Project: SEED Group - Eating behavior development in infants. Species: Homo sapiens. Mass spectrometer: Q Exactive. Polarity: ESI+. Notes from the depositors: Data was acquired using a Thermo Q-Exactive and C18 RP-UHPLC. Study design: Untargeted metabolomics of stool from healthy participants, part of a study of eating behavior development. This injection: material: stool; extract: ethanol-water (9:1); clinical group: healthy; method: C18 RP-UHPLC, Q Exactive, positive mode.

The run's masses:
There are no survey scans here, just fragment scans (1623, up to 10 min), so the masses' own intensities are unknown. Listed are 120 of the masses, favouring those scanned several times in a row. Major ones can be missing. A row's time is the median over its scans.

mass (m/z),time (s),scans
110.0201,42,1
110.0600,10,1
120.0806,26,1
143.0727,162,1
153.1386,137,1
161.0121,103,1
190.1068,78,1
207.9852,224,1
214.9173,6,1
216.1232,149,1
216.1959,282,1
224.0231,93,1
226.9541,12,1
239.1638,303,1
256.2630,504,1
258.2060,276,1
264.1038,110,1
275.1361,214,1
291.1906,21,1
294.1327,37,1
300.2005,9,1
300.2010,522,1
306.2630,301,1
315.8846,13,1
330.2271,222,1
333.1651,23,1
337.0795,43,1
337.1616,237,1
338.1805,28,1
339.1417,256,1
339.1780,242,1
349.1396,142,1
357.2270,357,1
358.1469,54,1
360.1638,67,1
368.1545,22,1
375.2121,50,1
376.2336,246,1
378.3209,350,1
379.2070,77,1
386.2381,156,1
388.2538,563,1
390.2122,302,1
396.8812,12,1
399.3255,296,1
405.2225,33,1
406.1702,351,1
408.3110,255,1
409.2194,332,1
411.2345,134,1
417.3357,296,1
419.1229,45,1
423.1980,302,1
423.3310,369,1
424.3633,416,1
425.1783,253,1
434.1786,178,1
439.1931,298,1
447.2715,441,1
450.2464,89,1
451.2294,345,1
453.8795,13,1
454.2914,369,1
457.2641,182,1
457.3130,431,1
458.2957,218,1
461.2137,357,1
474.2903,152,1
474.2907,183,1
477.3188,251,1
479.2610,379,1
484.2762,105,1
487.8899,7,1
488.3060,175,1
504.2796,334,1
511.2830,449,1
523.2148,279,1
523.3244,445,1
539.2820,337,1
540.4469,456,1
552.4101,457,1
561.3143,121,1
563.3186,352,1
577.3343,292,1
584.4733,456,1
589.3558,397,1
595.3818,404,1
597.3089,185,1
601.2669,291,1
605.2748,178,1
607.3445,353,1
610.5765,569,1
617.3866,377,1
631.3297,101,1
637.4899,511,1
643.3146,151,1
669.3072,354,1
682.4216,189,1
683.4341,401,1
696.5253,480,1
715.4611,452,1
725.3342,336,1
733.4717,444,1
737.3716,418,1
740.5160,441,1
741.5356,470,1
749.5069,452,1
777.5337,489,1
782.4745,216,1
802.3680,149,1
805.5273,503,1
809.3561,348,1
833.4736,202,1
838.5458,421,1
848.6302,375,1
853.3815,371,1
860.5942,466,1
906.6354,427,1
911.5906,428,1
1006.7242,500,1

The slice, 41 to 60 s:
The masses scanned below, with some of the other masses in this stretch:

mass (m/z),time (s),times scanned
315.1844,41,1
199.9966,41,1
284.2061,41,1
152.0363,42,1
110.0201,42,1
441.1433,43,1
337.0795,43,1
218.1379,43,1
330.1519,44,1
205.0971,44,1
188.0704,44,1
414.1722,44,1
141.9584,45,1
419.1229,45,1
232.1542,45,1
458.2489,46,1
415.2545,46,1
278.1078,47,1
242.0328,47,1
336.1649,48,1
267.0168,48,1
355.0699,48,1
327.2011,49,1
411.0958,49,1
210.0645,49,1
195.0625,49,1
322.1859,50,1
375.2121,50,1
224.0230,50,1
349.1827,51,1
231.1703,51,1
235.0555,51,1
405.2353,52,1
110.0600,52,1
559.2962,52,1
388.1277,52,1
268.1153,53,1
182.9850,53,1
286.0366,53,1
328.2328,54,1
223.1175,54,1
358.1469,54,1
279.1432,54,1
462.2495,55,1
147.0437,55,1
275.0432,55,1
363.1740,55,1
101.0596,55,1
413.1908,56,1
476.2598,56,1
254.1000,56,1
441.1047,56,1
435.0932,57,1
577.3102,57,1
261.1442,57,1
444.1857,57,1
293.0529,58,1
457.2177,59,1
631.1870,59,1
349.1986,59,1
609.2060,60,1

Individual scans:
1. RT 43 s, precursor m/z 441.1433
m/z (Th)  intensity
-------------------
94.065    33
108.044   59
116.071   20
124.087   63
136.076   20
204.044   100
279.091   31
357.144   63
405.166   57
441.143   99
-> [M+H]+ of C18H24N4O7S; best candidate, uncertain: Cc1cc(C)nc(NS(=O)(=O)c2ccc(NC3OC(CO)C(O)C(O)C3O)cc2)n1. (p = 0.70). Likely class: Benzene and substituted derivatives.
Structure candidates for C18H24N4O7S [M+H]+, most likely first:
  Cc1cc(C)nc(NS(=O)(=O)c2ccc(NC3OC(CO)C(O)C(O)C3O)cc2)n1: 0.70
  something else: 0.30
Assigned peaks:
  m/z 441.143 C18H25N4O7S+ precursor
  m/z 279.091 C12H15N4O2S+ loss of C6H10O5
  m/z 136.076 C8H10NO+
  m/z 124.087 C6H10N3+
  m/z 116.071 C5H10NO2+
  m/z 108.044 C6H6NO+
  m/z 94.065 C6H8N+

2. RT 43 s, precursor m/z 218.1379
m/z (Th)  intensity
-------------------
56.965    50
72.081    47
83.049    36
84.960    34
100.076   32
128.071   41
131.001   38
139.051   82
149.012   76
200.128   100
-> Best ion formula, uncertain: C10H20NO4+. (p = 0.83).
Assigned peaks:
  m/z 200.128 C10H18NO3+ loss of H2O
  m/z 128.071 C6H10NO2+ loss of C4H10O2
  m/z 100.076 C5H10NO+ loss of C5H10O3
  m/z 83.049 C5H7O+ loss of C5H13NO3
  m/z 72.081 C4H10N+ loss of C6H10O4

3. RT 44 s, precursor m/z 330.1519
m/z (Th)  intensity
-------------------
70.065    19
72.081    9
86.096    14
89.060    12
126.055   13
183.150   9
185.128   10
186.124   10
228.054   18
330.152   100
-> Best ion formula, uncertain: C13H25NNaO7+. Another ion of the same compound would help confirm this. (p = 0.55).
Assigned peaks:
  m/z 330.152 C13H25NNaO7+ precursor
  m/z 126.055 C6H8NO2+
  m/z 89.060 C4H9O2+
  m/z 86.096 C5H12N+
  m/z 72.081 C4H10N+
  m/z 70.065 C4H8N+

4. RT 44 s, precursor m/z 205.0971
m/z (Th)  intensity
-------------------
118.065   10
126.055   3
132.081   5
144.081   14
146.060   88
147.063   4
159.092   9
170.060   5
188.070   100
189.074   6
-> [M+H]+, C11H12N2O2, NC(Cc1c[nH]c2ccccc12)C(=O)O, Tryptophan [level 2] The spectrum does not separate it from O=C(O)CNCc1c[nH]c2ccccc12. Compound class: Indoles and derivatives.
Assigned peaks:
  m/z 188.070 C11H10NO2+ loss of NH3
  m/z 170.060 C11H8NO+ loss of H2O + NH3
  m/z 159.092 C10H11N2+ loss of CH2O2
  m/z 146.060 C9H8NO+ loss of C2H5NO
  m/z 144.081 C10H10N+ loss of CH3NO2
  m/z 132.081 C9H10N+ loss of C2H3NO2
  m/z 118.065 C8H8N+ loss of C3H5NO2

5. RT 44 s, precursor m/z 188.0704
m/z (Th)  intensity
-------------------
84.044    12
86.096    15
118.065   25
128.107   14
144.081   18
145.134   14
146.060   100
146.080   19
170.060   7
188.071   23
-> Comes out with scan 4, and together they fit one molecule, C11H12N2O2, as [M+H]+ there and [M+H-NH3]+ here. That would make the ion C11H10NO2+.
Assigned peaks:
  m/z 188.071 C11H10NO2+ precursor
  m/z 170.060 C11H8NO+ loss of H2O
  m/z 146.060 C9H8NO+ loss of C2H2O
  m/z 144.081 C10H10N+ loss of CO2
  m/z 118.065 C8H8N+ loss of C3H2O2
  m/z 84.044 C4H6NO+ loss of C7H4O

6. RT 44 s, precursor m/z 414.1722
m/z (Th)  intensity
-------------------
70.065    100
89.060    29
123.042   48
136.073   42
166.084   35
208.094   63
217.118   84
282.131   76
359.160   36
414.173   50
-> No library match. No formula scored well. Precursor loses C5H8O4 to 282.131. Low-mass fragments fit 89.060 C4H9O2+, 70.065 C4H8N+. Often a marker: 89.060 (polyethylene glycol unit), 70.065 (proline immonium); isomers are possible.

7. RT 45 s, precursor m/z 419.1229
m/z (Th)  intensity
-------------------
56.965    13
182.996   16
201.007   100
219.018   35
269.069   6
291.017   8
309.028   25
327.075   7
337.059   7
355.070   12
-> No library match. Ranked ion formulas (unconfirmed): C15H23N4O8S+, score 0.14.

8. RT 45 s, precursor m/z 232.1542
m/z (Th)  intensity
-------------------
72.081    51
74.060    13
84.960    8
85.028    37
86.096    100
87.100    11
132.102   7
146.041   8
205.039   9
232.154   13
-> The ion is C11H22NO4+. (p = 1.00).
Assigned peaks:
  m/z 232.154 C11H22NO4+ precursor
  m/z 132.102 C6H14NO2+ loss of C5H8O2
  m/z 86.096 C5H12N+ loss of C6H10O4
  m/z 85.028 C4H5O2+ loss of C7H17NO2
  m/z 74.060 C3H8NO+ loss of C8H14O3
  m/z 72.081 C4H10N+ loss of C7H12O4

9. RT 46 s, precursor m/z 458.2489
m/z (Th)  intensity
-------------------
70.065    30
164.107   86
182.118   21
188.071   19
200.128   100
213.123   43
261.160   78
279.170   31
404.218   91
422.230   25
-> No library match. Ranked ion formulas (unconfirmed): C21H36N3O8+, score 0.66. Top candidate: [M+H]+ of C21H35N3O8. Under C21H36N3O8+: assigned ions: 404.218 C21H30N3O5+, 279.170 C15H23N2O3+, 261.160 C15H21N2O2+, 213.123 C10H17N2O3+, 200.128 C10H18NO3+, 188.071 C11H10NO2+, 182.118 C10H16NO2+, 164.107 C10H14NO+, 70.065 C4H8N+. Precursor loses 3 H2O to 404.218.

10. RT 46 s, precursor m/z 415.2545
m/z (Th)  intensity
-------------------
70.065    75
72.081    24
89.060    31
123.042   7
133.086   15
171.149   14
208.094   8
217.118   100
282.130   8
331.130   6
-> C19H35N4O6+; most likely C19H34N4O6 as [M+H]+. No structure assigned. (p = 0.95).
Assigned peaks:
  m/z 217.118 C9H17N2O4+ loss of C10H18N2O2
  m/z 171.149 C9H19N2O+
  m/z 89.060 C4H9O2+
  m/z 72.081 C4H10N+
  m/z 70.065 C4H8N+

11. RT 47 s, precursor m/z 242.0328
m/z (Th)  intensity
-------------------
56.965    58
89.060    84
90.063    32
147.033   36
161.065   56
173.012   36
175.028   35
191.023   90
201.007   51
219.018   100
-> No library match. No formula scored well. Low-mass fragments fit 89.060 C4H9O2+. Often a marker: 89.060 (polyethylene glycol unit); isomers are possible.

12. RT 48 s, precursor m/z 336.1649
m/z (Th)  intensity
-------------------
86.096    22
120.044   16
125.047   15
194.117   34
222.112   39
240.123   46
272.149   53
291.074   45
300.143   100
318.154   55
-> C14H26NO8+; most likely C14H25NO8 as [M+H]+. No structure assigned. (p = 0.95). Likely class: Carboxylic acids and derivatives.
Assigned peaks:
  m/z 318.154 C14H24NO7+ loss of H2O
  m/z 300.143 C14H22NO6+ loss of 2 H2O
  m/z 272.149 C13H22NO5+ loss of CH2O2 + H2O
  m/z 240.123 C12H18NO4+
  m/z 222.112 C12H16NO3+
  m/z 194.117 C11H16NO2+
  m/z 125.047 C6H7NO2+•
  m/z 120.044 C7H6NO+
  m/z 86.096 C5H12N+

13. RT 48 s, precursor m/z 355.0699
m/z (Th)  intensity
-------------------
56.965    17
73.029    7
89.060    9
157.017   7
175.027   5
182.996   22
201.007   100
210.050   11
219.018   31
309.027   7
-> Reads as metal adduct ion. (p = 0.51)

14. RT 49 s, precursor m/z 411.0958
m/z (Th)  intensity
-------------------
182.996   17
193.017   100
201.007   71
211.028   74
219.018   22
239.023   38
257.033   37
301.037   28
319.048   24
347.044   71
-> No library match. Ranked ion formulas (unconfirmed): C16H19N4O7S+, score 0.11.

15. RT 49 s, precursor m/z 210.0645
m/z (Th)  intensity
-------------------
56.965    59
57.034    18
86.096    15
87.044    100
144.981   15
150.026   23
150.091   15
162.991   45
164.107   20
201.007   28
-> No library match. No formula scored well. Low-mass fragments fit 87.044 C4H7O2+, 57.034 C3H5O+.

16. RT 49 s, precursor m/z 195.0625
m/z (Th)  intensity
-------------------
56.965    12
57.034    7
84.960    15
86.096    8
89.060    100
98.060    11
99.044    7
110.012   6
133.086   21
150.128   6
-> Best ion formula, uncertain: C8H12NaO4+. Another ion of the same compound would help confirm this. (p = 0.76).
Assigned peaks:
  m/z 99.044 C5H7O2+ loss of C3H5NaO2
  m/z 89.060 C4H9O2+ loss of C4H3NaO2
  m/z 57.034 C3H5O+ loss of C5H7NaO3

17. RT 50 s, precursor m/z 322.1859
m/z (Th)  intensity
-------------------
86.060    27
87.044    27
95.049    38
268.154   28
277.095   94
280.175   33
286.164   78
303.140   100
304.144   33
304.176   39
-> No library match. No formula scored well. Precursor loses H2O to 304.176, 2 H2O to 286.164, C2H2O to 280.175, 3 H2O to 268.154. Low-mass fragments fit 95.049 C6H7O+, 87.044 C4H7O2+, 86.060 C4H8NO+.

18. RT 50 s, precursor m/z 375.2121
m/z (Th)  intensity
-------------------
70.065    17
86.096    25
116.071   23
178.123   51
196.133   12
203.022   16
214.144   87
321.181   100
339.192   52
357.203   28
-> C17H31N2O7+; most likely C17H30N2O7 as [M+H]+. No structure assigned. (p = 0.94). Likely class: Carboxylic acids and derivatives.
Assigned peaks:
  m/z 357.203 C17H29N2O6+ loss of H2O
  m/z 339.192 C17H27N2O5+ loss of 2 H2O
  m/z 321.181 C17H25N2O4+ loss of 3 H2O
  m/z 214.144 C11H20NO3+ loss of C6H11NO4
  m/z 196.133 C11H18NO2+ loss of C6H13NO5
  m/z 178.123 C11H16NO+ loss of C6H15NO6
  m/z 116.071 C5H10NO2+
  m/z 86.096 C5H12N+
  m/z 70.065 C4H8N+

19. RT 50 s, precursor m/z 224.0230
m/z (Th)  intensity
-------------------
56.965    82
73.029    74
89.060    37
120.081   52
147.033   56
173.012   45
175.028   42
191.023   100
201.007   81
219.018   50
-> Likely calcium adduct ion: CaC8H10NO4+. (p = 0.51)

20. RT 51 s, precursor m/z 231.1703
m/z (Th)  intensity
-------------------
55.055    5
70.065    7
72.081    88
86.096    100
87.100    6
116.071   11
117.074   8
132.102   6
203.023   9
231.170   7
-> [M+H]+ of C11H22N2O3; a weak lead is ValylIsoleucine, CCC(C)C(NC(=O)C(N)C(C)C)C(=O)O or something close to it. (p = 0.53). Likely class: Carboxylic acids and derivatives.
Assigned peaks:
  m/z 231.170 C11H23N2O3+ precursor
  m/z 132.102 C6H14NO2+ loss of C5H9NO
  m/z 116.071 C5H10NO2+ loss of C6H13NO
  m/z 86.096 C5H12N+ loss of C6H11NO3
  m/z 72.081 C4H10N+ loss of C7H13NO3
  m/z 70.065 C4H8N+ loss of C7H15NO3
  m/z 55.055 C4H7+ loss of C7H16N2O3

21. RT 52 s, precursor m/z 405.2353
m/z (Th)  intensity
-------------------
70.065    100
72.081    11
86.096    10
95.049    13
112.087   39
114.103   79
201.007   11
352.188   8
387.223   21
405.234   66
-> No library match. Ranked ion formulas (unconfirmed): C17H33N4O7+, score 0.41. Low-mass fragments fit 114.103 C5H12N3+, 112.087 C5H10N3+, 95.049 C6H7O+, 86.096 C5H12N+, 72.081 C4H10N+, 70.065 C4H8N+. Often a marker: 70.065 (proline immonium); isomers are possible.

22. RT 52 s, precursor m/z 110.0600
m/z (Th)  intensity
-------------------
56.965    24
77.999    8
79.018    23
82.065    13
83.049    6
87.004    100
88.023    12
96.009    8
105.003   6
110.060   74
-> Best ion formula, uncertain: C6H8NO+. A better scan would help confirm this. Some main peaks are unassigned, so the spectrum may be mixed.

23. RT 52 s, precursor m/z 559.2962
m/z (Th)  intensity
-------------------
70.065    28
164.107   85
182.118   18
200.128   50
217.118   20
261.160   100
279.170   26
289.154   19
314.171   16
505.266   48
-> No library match. Ranked ion formulas (unconfirmed): C25H43N4O10+, score 0.12. Precursor loses 3 H2O to 505.266. Low-mass fragments fit 164.107 C10H14NO+, 70.065 C4H8N+. Often a marker: 70.065 (proline immonium); isomers are possible.

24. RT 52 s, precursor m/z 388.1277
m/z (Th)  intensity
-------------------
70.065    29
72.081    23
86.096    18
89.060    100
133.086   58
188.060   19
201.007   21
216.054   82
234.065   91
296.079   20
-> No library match. No formula scored well. Low-mass fragments fit 89.060 C4H9O2+, 86.096 C5H12N+, 72.081 C4H10N+, 70.065 C4H8N+. Often a marker: 89.060 (polyethylene glycol unit), 86.096 (leucine or isoleucine immonium), 70.065 (proline immonium); isomers are possible.

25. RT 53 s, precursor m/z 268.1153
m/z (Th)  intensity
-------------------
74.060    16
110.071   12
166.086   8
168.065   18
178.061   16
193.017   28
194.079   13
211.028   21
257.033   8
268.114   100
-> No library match. No formula scored well. Low-mass fragments fit 110.071 C5H8N3+, 74.060 C3H8NO+. Often a marker: 110.071 (histidine immonium); isomers are possible.

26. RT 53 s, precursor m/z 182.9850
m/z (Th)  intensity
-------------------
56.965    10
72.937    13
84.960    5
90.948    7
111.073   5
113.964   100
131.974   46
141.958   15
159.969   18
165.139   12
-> Reads as inorganic or metal-containing ion. (p = 0.80)

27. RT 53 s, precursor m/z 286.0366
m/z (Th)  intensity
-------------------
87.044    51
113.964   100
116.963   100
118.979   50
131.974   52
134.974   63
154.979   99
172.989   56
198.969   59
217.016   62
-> Likely iron adduct ion: FeC10H16NO5+. (p = 0.79)

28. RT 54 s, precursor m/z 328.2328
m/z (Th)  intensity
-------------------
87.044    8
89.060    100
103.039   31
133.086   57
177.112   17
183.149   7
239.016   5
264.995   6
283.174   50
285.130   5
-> C14H34NO7+; most likely C14H30O7 as [M+NH4]+. No structure assigned. (p = 0.87). Likely class: Organooxygen compounds.
Structure candidates for C14H30O7 [M+NH4]+, most likely first:
  CCOCCOCCOCCOCCOCCOCCO: 0.38
  CCC(O)COCCOCCOCCOCCOCCO: 0.04
  something else: 0.58
Assigned peaks:
  m/z 283.174 C12H27O7+ loss of C2H7N
  m/z 177.112 C8H17O4+
  m/z 103.039 C4H7O3+
  m/z 89.060 C4H9O2+
  m/z 87.044 C4H7O2+

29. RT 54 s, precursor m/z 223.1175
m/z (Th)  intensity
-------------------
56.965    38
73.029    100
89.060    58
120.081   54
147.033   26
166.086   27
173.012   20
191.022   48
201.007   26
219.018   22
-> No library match. No formula scored well. Low-mass fragments fit 120.081 C8H10N+, 89.060 C4H9O2+, 73.029 C3H5O2+. Often a marker: 120.081 (phenylalanine immonium), 89.060 (polyethylene glycol unit); isomers are possible.

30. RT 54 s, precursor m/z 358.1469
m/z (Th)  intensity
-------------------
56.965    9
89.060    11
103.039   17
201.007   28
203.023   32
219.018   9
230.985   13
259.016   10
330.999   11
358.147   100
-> Best ion formula, uncertain: C14H25NNaO8+. Another ion of the same compound would help confirm this.

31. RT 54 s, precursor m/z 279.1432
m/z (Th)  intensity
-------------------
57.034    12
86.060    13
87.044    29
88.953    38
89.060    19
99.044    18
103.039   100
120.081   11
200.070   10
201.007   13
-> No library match. No formula scored well. Low-mass fragments fit 120.081 C8H10N+, 103.039 C4H7O3+, 99.044 C5H7O2+, 89.060 C4H9O2+, 87.044 C4H7O2+, 86.060 C4H8NO+, 57.034 C3H5O+. Often a marker: 89.060 (polyethylene glycol unit); isomers are possible.

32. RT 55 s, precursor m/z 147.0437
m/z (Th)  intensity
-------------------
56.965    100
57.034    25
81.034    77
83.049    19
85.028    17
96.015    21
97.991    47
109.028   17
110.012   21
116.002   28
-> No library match. No formula scored well. Precursor loses CH5N to 116.002. Low-mass fragments fit 83.049 C5H7O+, 81.034 C5H5O+, 57.034 C3H5O+.

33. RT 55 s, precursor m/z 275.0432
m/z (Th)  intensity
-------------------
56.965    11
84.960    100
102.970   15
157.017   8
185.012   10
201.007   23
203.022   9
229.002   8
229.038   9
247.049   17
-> Likely calcium adduct ion: CaC9H15O7+. (p = 0.76)

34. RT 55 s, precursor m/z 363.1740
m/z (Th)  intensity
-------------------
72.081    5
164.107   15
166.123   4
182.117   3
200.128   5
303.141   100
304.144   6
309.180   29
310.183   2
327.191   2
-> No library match. No formula scored well. Low-mass fragments fit 164.107 C10H14NO+, 72.081 C4H10N+.

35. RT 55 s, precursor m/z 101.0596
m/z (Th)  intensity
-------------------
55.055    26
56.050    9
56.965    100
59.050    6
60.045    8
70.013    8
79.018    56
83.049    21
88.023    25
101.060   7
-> Best ion formula, uncertain: C5H9O2+. May be an in-source fragment. Some main peaks are unassigned, so the spectrum may be mixed.

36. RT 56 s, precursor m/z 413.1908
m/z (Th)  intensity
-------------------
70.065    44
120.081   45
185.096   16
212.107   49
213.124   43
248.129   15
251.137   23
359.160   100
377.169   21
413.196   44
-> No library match. Ranked ion formulas (unconfirmed): C19H29N2O8+, score 0.22. Precursor loses 2 H2O to 377.169, 3 H2O to 359.160. Low-mass fragments fit 120.081 C8H10N+, 70.065 C4H8N+. Often a marker: 120.081 (phenylalanine immonium), 70.065 (proline immonium); isomers are possible.

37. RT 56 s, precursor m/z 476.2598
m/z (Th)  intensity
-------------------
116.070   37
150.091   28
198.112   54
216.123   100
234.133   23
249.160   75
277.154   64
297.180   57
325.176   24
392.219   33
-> C21H38N3O9+; most likely C21H37N3O9 as [M+H]+. No structure assigned. (p = 0.83).
Structure candidates for C21H37N3O9 [M+H]+, most likely first:
  CC(C)C(NCC(=O)C(O)C(O)C(O)CO)C(=O)NC(C(=O)N1CCCC1C(=O)O)C(C)C (in silico): 0.11
  something else: 0.89
Assigned peaks:
  m/z 392.219 C20H30N3O5+
  m/z 325.176 C16H25N2O5+ loss of C5H13NO4
  m/z 297.180 C15H25N2O4+ loss of C6H13NO5
  m/z 249.160 C14H21N2O2+
  m/z 234.133 C10H20NO5+
  m/z 216.123 C10H18NO4+
  m/z 198.112 C10H16NO3+
  m/z 150.091 C9H12NO+
  m/z 116.070 C5H10NO2+

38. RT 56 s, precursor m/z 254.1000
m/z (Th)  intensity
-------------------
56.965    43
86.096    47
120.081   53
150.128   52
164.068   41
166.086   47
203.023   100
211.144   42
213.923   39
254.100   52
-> The ion is C10H17NNaO5+. Another ion of the same compound would help confirm this.

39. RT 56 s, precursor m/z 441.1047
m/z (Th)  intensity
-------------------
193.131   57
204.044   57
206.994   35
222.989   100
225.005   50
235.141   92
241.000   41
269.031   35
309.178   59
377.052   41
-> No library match. No formula scored well.

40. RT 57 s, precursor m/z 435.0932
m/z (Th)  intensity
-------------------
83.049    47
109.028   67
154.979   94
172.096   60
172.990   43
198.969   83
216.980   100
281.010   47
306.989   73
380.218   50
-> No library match. No formula scored well. Low-mass fragments fit 172.096 C8H14NO3+, 109.028 C6H5O2+, 83.049 C5H7O+.

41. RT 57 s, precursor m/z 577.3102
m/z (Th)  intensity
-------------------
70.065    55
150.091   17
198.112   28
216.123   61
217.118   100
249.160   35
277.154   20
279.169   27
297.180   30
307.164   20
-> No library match. No formula scored well. Low-mass fragments fit 150.091 C9H12NO+, 70.065 C4H8N+. Often a marker: 70.065 (proline immonium); isomers are possible.

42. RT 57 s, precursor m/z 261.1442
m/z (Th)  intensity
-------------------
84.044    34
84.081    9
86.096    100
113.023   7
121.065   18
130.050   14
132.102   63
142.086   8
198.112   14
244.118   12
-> C11H20N2O5, [M+H]+: gamma-Glutamylleucine or an isomer (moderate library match). CC(C)CC(N=C(O)CCC(N)C(=O)O)C(=O)O. Belongs to Organic acids and derivatives > Carboxylic acids and derivatives.
Assigned peaks:
  m/z 244.118 C11H18NO5+ loss of NH3
  m/z 198.112 C10H16NO3+ loss of CH5NO2
  m/z 132.102 C6H14NO2+ loss of C5H7NO3
  m/z 130.050 C5H8NO3+ loss of C6H13NO2
  m/z 86.096 C5H12N+ loss of C6H9NO5
  m/z 84.044 C4H6NO+ loss of C7H15NO4

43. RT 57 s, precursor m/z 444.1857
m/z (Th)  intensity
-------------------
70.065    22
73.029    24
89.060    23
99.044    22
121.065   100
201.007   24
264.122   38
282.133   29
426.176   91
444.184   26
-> The ion is C20H30NO10+. (p = 0.97).
Assigned peaks:
  m/z 444.184 C20H30NO10+ precursor
  m/z 426.176 C20H28NO9+ loss of H2O
  m/z 282.133 C14H20NO5+ loss of C6H10O5
  m/z 264.122 C14H18NO4+ loss of C6H12O6
  m/z 121.065 C8H9O+
  m/z 99.044 C5H7O2+
  m/z 89.060 C4H9O2+
  m/z 73.029 C3H5O2+
  m/z 70.065 C4H8N+

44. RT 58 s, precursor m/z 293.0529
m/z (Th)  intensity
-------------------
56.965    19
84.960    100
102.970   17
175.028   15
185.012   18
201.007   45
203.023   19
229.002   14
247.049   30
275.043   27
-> Likely calcium adduct ion: CaC9H17O8+. (p = 0.59)

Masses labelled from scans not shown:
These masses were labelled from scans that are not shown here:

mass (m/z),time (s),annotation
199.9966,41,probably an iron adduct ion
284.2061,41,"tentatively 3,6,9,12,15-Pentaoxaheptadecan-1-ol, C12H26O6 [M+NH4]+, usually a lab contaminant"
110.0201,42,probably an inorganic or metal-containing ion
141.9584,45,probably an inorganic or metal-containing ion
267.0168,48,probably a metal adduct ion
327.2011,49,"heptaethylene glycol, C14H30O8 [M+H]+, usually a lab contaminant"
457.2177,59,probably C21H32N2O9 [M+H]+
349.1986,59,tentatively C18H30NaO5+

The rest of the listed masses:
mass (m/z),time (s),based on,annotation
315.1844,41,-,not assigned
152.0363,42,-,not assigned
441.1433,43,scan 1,"tentatively Cc1cc(C)nc(NS(=O)(=O)c2ccc(NC3OC(CO)C(O)C(O)C3O)cc2)n1, C18H24N4O7S [M+H]+"
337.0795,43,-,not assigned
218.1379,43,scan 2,tentatively C10H20NO4+
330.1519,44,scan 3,tentatively C13H25NNaO7+
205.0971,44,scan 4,"putatively Tryptophan or an isomer, C11H12N2O2 [M+H]+"
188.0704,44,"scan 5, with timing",probably [M+H-NH3]+ of the molecule that gives 205.0971 (putatively Tryptophan or an isomer)
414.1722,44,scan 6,not assigned
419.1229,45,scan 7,not assigned
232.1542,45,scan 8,C11H22NO4+
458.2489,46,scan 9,not assigned
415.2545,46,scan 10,probably C19H34N4O6 [M+H]+
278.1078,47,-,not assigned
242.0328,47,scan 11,not assigned
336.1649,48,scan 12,probably C14H25NO8 [M+H]+
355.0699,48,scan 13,probably a metal adduct ion
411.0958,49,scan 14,not assigned
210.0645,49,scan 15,not assigned
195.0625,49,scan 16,tentatively C8H12NaO4+
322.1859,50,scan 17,not assigned
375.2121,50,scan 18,probably C17H30N2O7 [M+H]+
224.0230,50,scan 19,probably a calcium adduct ion
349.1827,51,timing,"probably [M+Na]+ of the molecule that gives 327.2011 (heptaethylene glycol), usually a lab contaminant"
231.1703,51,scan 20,"tentatively ValylIsoleucine or an isomer, C11H22N2O3 [M+H]+"
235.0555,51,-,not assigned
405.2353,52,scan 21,not assigned
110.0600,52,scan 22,tentatively C6H8NO+ (the spectrum may be mixed)
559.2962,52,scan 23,not assigned
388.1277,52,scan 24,not assigned
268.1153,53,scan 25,not assigned
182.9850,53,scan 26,probably an inorganic or metal-containing ion
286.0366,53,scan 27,probably an iron adduct ion
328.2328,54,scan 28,probably C14H30O7 [M+NH4]+
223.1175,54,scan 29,not assigned
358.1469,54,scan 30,tentatively C14H25NNaO8+
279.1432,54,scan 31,not assigned
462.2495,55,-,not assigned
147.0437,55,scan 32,not assigned
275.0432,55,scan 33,probably a calcium adduct ion
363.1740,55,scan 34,not assigned
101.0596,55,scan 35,tentatively C5H9O2+ (the spectrum may be mixed)
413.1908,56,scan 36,not assigned
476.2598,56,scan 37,probably C21H37N3O9 [M+H]+
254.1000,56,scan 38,probably C10H17NNaO5+
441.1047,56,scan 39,not assigned
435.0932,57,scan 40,not assigned
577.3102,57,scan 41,not assigned
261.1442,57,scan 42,"tentatively gamma-Glutamylleucine or an isomer, C11H20N2O5 [M+H]+"
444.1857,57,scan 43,C20H30NO10+
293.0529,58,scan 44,probably a calcium adduct ion
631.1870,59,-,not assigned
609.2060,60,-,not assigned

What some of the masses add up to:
- At 44 s, 2 masses probably come from one molecule, putatively Tryptophan or an isomer (C11H12N2O2): 205.0971 [M+H]+ and 188.0704 [M+H-NH3]+.
- At 49 s, 2 masses probably come from one molecule, heptaethylene glycol (C14H30O8), usually a lab contaminant: 327.2011 [M+H]+ and 349.1827 [M+Na]+.